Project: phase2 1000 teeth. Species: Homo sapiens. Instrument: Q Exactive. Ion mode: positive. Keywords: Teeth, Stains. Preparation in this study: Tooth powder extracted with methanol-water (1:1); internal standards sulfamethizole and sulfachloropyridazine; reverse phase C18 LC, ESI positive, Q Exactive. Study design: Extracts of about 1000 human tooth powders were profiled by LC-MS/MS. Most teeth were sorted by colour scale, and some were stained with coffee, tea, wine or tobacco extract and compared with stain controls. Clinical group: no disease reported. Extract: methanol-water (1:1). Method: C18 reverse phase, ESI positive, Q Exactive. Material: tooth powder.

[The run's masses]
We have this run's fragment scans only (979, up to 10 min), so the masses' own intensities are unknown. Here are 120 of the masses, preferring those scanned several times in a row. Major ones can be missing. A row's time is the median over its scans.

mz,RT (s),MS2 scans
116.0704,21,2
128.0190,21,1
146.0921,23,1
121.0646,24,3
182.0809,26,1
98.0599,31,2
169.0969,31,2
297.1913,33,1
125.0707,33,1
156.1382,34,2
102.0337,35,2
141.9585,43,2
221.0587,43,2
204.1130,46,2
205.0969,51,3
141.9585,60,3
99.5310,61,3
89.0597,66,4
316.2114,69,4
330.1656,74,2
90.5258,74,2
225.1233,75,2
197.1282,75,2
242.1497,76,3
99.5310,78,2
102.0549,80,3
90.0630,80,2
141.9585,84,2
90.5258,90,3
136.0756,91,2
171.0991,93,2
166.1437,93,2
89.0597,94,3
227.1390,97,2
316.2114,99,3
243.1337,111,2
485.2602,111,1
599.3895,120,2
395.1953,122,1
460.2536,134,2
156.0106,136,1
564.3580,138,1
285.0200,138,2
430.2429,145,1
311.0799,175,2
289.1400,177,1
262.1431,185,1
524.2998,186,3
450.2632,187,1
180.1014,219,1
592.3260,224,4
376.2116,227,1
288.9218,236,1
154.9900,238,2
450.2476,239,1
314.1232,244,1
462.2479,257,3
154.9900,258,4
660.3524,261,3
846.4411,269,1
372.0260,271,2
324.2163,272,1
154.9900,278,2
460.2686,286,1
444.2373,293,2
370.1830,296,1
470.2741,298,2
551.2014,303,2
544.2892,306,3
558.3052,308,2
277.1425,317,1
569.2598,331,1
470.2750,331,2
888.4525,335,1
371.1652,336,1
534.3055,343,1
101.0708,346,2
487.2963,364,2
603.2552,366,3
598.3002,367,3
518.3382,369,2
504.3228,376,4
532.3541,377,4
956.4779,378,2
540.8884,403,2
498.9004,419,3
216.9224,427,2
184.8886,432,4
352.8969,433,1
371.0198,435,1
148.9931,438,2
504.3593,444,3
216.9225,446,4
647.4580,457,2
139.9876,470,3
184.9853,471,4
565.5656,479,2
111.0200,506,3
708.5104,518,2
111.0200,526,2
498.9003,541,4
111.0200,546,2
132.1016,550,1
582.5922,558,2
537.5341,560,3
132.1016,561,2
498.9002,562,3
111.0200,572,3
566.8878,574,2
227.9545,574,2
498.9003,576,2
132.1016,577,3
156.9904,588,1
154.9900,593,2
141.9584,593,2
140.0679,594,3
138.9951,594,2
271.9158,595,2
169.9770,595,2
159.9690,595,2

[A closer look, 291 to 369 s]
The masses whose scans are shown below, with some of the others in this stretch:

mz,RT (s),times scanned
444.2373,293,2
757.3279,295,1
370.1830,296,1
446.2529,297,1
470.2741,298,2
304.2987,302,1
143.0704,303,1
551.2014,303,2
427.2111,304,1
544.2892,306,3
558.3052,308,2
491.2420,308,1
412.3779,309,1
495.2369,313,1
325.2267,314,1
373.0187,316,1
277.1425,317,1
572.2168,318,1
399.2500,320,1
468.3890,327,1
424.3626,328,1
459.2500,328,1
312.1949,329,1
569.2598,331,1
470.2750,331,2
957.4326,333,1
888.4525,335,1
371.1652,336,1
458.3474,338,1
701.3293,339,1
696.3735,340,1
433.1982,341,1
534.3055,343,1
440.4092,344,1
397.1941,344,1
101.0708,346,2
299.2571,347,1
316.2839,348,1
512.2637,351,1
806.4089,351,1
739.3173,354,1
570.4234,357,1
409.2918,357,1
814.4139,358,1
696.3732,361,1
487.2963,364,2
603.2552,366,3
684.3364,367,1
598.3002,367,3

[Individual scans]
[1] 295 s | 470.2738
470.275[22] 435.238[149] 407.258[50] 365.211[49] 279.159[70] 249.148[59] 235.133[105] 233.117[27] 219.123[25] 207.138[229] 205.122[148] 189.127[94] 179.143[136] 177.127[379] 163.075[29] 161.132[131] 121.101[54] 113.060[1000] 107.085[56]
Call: Ion C24H40NO8+, likely [M+NH4]+ of C24H36O8; structure open. (p = 0.95).
Peaks:
- 107.085 C8H11+
- 113.060 C6H9O2+
- 121.101 C9H13+
- 161.132 C12H17+
- 177.127 C12H17O+
- 179.143 C12H19O+
- 189.127 C13H17O+
- 205.122 C13H17O2+
- 207.138 C13H19O2+
- 235.133 C14H19O3+
- 249.148 C15H21O3+
- 279.159 C16H23O4+
- 435.238 C24H35O7+ loss of H2O + NH3
- 470.275 precursor

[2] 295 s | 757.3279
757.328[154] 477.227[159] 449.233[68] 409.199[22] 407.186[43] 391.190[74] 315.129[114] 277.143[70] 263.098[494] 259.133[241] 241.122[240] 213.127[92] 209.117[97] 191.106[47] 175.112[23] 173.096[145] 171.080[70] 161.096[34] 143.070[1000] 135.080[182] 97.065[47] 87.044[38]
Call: By mass alone: 143.070 C7H11O3+, 135.080 C9H11O+. Ranked ion formulas (unconfirmed): C37H49N4O13+, score 0.10. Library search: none.

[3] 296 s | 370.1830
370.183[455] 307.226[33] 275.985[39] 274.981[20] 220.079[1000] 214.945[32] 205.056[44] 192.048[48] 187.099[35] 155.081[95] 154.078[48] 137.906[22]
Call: By mass alone: 155.081 C7H11N2O2+. Ranked ion formulas (unconfirmed): C22H28NO2S+, score 0.38. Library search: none.

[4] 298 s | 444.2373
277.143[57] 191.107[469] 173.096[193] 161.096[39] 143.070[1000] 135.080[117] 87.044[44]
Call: The ion is C25H34NO6+. (p = 1.00).
Peaks:
- 87.044 C4H7O2+
- 135.080 C9H11O+
- 143.070 C7H11O3+
- 173.096 C12H13O+
- 191.107 C12H15O2+
- 277.143 C16H21O4+

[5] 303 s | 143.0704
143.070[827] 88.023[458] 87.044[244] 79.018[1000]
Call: The ion is C7H11O3+. May be an in-source fragment. (p = 0.98).
Peaks:
- 79.018 C5H3O+
- 87.044 C4H7O2+ loss of C3H4O
- 143.070 precursor

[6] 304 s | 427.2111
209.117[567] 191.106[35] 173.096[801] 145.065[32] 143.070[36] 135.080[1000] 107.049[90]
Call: The ion is C25H31O6+. (p = 0.98).
Peaks:
- 107.049 C7H7O+
- 135.080 C9H11O+
- 173.096 C12H13O+
- 209.117 C12H17O3+

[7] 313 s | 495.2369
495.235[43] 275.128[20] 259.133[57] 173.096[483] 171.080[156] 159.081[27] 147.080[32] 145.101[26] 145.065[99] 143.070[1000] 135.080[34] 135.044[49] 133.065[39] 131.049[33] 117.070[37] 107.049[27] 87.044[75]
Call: The ion is C29H35O7+. (p = 1.00).
Peaks:
- 87.044 C4H7O2+
- 135.044 C8H7O2+
- 143.070 C7H11O3+
- 145.065 C10H9O+
- 171.080 C12H11O+
- 173.096 C12H13O+
- 259.133 C16H19O3+
- 495.235 precursor

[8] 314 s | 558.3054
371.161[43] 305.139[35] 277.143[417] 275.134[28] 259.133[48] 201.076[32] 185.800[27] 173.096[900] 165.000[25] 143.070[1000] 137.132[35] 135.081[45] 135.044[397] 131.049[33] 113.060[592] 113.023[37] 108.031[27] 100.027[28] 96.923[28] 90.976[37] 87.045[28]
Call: Ion C31H44NO8+, likely [M+NH4]+ of C31H40O8; structure open. (p = 0.97).
Peaks:
- 113.060 C6H9O2+
- 135.044 C8H7O2+
- 135.081 C9H11O+
- 143.070 C7H11O3+
- 173.096 C12H13O+
- 259.133 C16H19O3+
- 277.143 C16H21O4+
Candidates for C31H40O8 [M+NH4]+, with the chance of each:
- 16% C=C(C)C(=O)OCC(O)COc1ccc(C(C)(C)c2ccc(OCC(COC(=O)C(=C)C)OCC)cc2)cc1 (in silico)
- 7% C=C(C)C(=O)OCC(O)COc1c(C)cc(Cc2cc(C)c(OCC(O)COC(=O)C(=C)C)c(C)c2)cc1C
- 77% not listed

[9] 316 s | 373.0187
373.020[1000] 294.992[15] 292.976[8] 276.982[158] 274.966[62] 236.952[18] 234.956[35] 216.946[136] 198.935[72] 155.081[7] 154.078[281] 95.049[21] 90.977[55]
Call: Reads as inorganic or metal-containing ion. (p = 0.80)

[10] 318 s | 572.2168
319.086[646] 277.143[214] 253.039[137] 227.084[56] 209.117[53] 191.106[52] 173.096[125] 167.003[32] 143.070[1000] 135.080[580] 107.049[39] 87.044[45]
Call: Best ion formula, uncertain: C23H34N5O12+. This spectrum alone may not be enough to confirm it. (p = 0.53).
Peaks:
- 87.044 C4H7O2+
- 135.080 C9H11O+
- 143.070 C7H11O3+
- 173.096 C12H13O+
- 191.106 C12H15O2+
- 209.117 C12H17O3+
- 277.143 C16H21O4+
- 319.086 C9H19O12+

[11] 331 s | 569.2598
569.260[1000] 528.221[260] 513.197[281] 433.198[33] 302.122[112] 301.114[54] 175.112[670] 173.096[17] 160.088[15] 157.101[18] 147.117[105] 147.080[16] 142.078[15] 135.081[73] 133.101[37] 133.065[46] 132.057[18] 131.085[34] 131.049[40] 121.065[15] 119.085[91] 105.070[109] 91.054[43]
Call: [M+H]+ of C30H34F6N2O2; a weak lead is CC1(C)CCc2ccc(CN3CCC(CC4CC4)(C(=O)NCc4cc(C(F)(F)F)cc(C(F)(F)F)c4)C3)cc2O1 or something close to it. (p = 0.51).
Peaks:
- 91.054 C7H7+
- 105.070 C8H9+
- 119.085 C9H11+
- 131.049 C9H7O+
- 131.085 C10H11+
- 133.065 C9H9O+
- 147.117 C11H15+
- 175.112 C12H15O+
- 513.197 C26H27F6N2O2+ loss of C4H8
- 528.221 C27H30F6N2O2+•
- 569.260 precursor

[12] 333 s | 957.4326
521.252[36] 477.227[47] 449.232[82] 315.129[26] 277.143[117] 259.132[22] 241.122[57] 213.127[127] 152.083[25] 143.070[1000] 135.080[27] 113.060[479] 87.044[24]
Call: By mass alone: 143.070 C7H11O3+, 113.060 C6H9O2+. No confident formula. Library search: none.

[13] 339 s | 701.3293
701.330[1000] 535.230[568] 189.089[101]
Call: Ion C39H50NaO10+, likely [M+Na]+ of C39H50O10; structure open. Another ion of the same compound would help confirm this. (p = 0.75).
Peaks:
- 189.089 C10H14NaO2+
- 535.230 C29H36NaO8+
- 701.330 precursor

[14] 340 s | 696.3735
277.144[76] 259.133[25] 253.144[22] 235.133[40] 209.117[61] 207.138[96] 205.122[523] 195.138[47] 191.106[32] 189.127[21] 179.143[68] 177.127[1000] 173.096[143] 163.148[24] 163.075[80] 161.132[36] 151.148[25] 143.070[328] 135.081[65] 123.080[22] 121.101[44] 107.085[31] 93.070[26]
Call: Comes out with scan 13, and together they fit one molecule, C39H50O10, as [M+Na]+ there and [M+NH4]+ here. That would make the ion C39H54NO10+.
Peaks:
- 121.101 C9H13+
- 135.081 C9H11O+
- 143.070 C7H11O3+
- 163.075 C10H11O2+
- 173.096 C12H13O+
- 177.127 C12H17O+
- 179.143 C12H19O+
- 195.138 C12H19O2+
- 205.122 C13H17O2+
- 207.138 C13H19O2+
- 209.117 C12H17O3+
- 235.133 C14H19O3+
- 277.144 C16H21O4+

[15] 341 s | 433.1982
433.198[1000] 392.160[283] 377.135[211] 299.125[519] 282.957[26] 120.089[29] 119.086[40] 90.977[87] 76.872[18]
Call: Ion C25H30NaO5+, likely [M+Na]+ of C25H30O5; structure open. (p = 0.71).
Peaks:
- 119.086 C9H11+
- 299.125 C16H20NaO4+
- 377.135 C21H22NaO5+ loss of C4H8
- 392.160 C22H25NaO5+•
- 433.198 precursor

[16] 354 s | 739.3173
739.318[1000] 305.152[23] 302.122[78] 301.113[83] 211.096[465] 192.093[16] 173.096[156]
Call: Ranked ion formulas (unconfirmed): C36H51O16+, score 0.70. The first would be C36H50O16 as [M+H]+. Assuming C36H51O16+: fragment formulas: 305.152 C21H21O2+, 301.113 C10H21O10+, 211.096 C11H15O4+, 173.096 C12H13O+. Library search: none.

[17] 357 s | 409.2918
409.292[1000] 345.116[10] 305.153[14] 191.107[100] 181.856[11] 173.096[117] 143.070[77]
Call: Ion C22H42NaO5+, likely [M+Na]+ of C22H42O5; structure open. Another ion of the same compound would help confirm this. (p = 0.76).
Peaks:
- 143.070 C7H11O3+
- 173.096 C12H13O+
- 191.107 C12H15O2+
- 409.292 precursor

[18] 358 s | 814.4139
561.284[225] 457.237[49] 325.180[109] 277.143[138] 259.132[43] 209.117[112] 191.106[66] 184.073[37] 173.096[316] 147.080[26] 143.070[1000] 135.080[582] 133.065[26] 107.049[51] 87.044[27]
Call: Tentatively C=C(C)C(=O)OCC(O)COc1ccc(C(C)(C)c2ccc(OCC(O)COc3ccc(C(C)(C)c4ccc(OCC(O)COC(=O)C(=C)C)cc4)cc3)cc2)cc1 (C47H56O11, [M+NH4]+). (p = 0.64).
Peaks:
- 107.049 C7H7O+
- 135.080 C9H11O+
- 143.070 C7H11O3+
- 173.096 C12H13O+
- 191.106 C12H15O2+
- 209.117 C12H17O3+
- 259.132 C16H19O3+
- 277.143 C16H21O4+
- 325.180 C21H25O3+
- 457.237 C30H33O4+
- 561.284 C34H41O7+
Candidates for C47H56O11 [M+NH4]+, with the chance of each:
- 64% C=C(C)C(=O)OCC(O)COc1ccc(C(C)(C)c2ccc(OCC(O)COc3ccc(C(C)(C)c4ccc(OCC(O)COC(=O)C(=C)C)cc4)cc3)cc2)cc1
- 4% C=CCC(=O)OCC(O)COc1ccc(C(C)(C)c2ccc(OCC(O)COc3ccc(C(C)(C)c4ccc(OCC(O)COC(=O)CC=C)cc4)cc3)cc2)cc1 (in silico)
- 32% not listed

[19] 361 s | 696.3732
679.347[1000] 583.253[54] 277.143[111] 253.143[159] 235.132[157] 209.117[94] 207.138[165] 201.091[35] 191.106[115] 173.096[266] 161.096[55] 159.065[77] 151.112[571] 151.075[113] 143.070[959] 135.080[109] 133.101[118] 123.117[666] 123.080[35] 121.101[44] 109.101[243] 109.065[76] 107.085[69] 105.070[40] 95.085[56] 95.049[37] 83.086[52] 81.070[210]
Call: Precursor loses NH3 to 679.347. Ranked ion formulas (unconfirmed): C39H54NO10+, score 0.78. The first would be C39H50O10 as [M+NH4]+. Assuming C39H54NO10+: fragments: 679.347 C39H51O10+, 583.253 C32H39O10+, 277.143 C16H21O4+, 253.143 C14H21O4+, 235.132 C14H19O3+, 209.117 C12H17O3+, 207.138 C13H19O2+, 191.106 C12H15O2+, 173.096 C12H13O+, 161.096 C11H13O+, 159.065 C7H11O4+, 151.112 C10H15O+, 151.075 C9H11O2+, 143.070 C7H11O3+, 135.080 C9H11O+, 133.101 C10H13+, 123.117 C9H15+, 121.101 C9H13+, 109.101 C8H13+, 109.065 C7H9O+, 107.085 C8H11+, 105.070 C8H9+, 95.085 C7H11+, 83.086 C6H11+, 81.070 C6H9+. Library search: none.

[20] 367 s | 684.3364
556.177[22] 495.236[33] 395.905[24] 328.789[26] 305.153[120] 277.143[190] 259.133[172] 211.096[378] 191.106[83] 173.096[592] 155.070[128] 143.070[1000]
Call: Ranked ion formulas (unconfirmed): C37H50NO11+, score 0.54. Assuming C37H50NO11+: peaks explained: 305.153 C21H21O2+, 277.143 C16H21O4+, 259.133 C16H19O3+, 211.096 C11H15O4+, 191.106 C12H15O2+, 173.096 C12H13O+, 155.070 C8H11O3+, 143.070 C7H11O3+. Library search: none.

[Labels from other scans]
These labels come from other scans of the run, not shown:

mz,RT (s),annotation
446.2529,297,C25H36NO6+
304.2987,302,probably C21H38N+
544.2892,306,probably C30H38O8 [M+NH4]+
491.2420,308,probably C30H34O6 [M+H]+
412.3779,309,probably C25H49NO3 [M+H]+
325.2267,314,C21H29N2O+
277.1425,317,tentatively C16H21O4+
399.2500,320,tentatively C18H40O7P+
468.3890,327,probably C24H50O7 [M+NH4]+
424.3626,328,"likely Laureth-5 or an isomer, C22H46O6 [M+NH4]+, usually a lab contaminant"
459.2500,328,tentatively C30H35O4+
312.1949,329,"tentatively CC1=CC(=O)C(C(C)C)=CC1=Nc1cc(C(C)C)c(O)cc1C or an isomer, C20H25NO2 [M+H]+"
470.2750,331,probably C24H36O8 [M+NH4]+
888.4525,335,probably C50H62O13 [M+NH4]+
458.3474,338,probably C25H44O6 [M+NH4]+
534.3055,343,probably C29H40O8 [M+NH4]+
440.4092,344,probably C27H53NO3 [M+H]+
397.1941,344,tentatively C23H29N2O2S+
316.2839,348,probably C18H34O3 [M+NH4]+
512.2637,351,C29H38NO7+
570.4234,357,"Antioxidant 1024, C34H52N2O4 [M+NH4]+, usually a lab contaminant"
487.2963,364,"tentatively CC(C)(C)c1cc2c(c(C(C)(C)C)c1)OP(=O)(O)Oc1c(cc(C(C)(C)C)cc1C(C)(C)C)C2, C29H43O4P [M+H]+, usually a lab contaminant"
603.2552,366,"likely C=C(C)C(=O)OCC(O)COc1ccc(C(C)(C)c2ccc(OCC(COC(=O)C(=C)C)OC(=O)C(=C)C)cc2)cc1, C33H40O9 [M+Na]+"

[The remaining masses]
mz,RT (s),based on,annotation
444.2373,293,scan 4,C25H34NO6+
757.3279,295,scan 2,not assigned
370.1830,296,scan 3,not assigned
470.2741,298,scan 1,probably C24H36O8 [M+NH4]+
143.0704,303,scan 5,C7H11O3+
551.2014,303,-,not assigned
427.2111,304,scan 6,C25H31O6+
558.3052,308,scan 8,probably C31H40O8 [M+NH4]+
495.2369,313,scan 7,C29H35O7+
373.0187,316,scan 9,probably an inorganic or metal-containing ion
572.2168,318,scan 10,tentatively C23H34N5O12+
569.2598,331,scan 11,"tentatively CC1(C)CCc2ccc(CN3CCC(CC4CC4)(C(=O)NCc4cc(C(F)(F)F)cc(C(F)(F)F)c4)C3)cc2O1 or an isomer, C30H34F6N2O2 [M+H]+"
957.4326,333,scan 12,not assigned
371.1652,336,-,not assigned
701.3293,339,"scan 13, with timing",probably [M+Na]+ of the molecule that gives 696.3735 (C39H50O10)
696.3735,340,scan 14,probably C39H50O10 [M+NH4]+
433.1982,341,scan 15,probably C25H30O5 [M+Na]+
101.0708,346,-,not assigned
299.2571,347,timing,probably [M+H]+ of the molecule that gives 316.2839 (C18H34O3)
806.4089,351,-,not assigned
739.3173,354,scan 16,not assigned
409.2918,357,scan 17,probably C22H42O5 [M+Na]+
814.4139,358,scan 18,"tentatively C=C(C)C(=O)OCC(O)COc1ccc(C(C)(C)c2ccc(OCC(O)COc3ccc(C(C)(C)c4ccc(OCC(O)COC(=O)C(=C)C)cc4)cc3)cc2)cc1, C47H56O11 [M+NH4]+"
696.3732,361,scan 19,not assigned
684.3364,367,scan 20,not assigned
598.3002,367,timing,probably [M+NH4]+ of the molecule that gives 603.2552 (C33H40O9)

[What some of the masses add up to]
- At 340 s, 2 masses probably come from one molecule, C39H50O10: 696.3735 [M+NH4]+ and 701.3293 [M+Na]+.
- At 348 s, 2 masses probably come from one molecule, C18H34O3: 316.2839 [M+NH4]+ and 299.2571 [M+H]+.
- At 366 s, 2 masses probably come from one molecule, likely C=C(C)C(=O)OCC(O)COc1ccc(C(C)(C)c2ccc(OCC(COC(=O)C(=C)C)OC(=O)C(=C)C)cc2)cc1 (C33H40O9): 603.2552 [M+Na]+ and 598.3002 [M+NH4]+.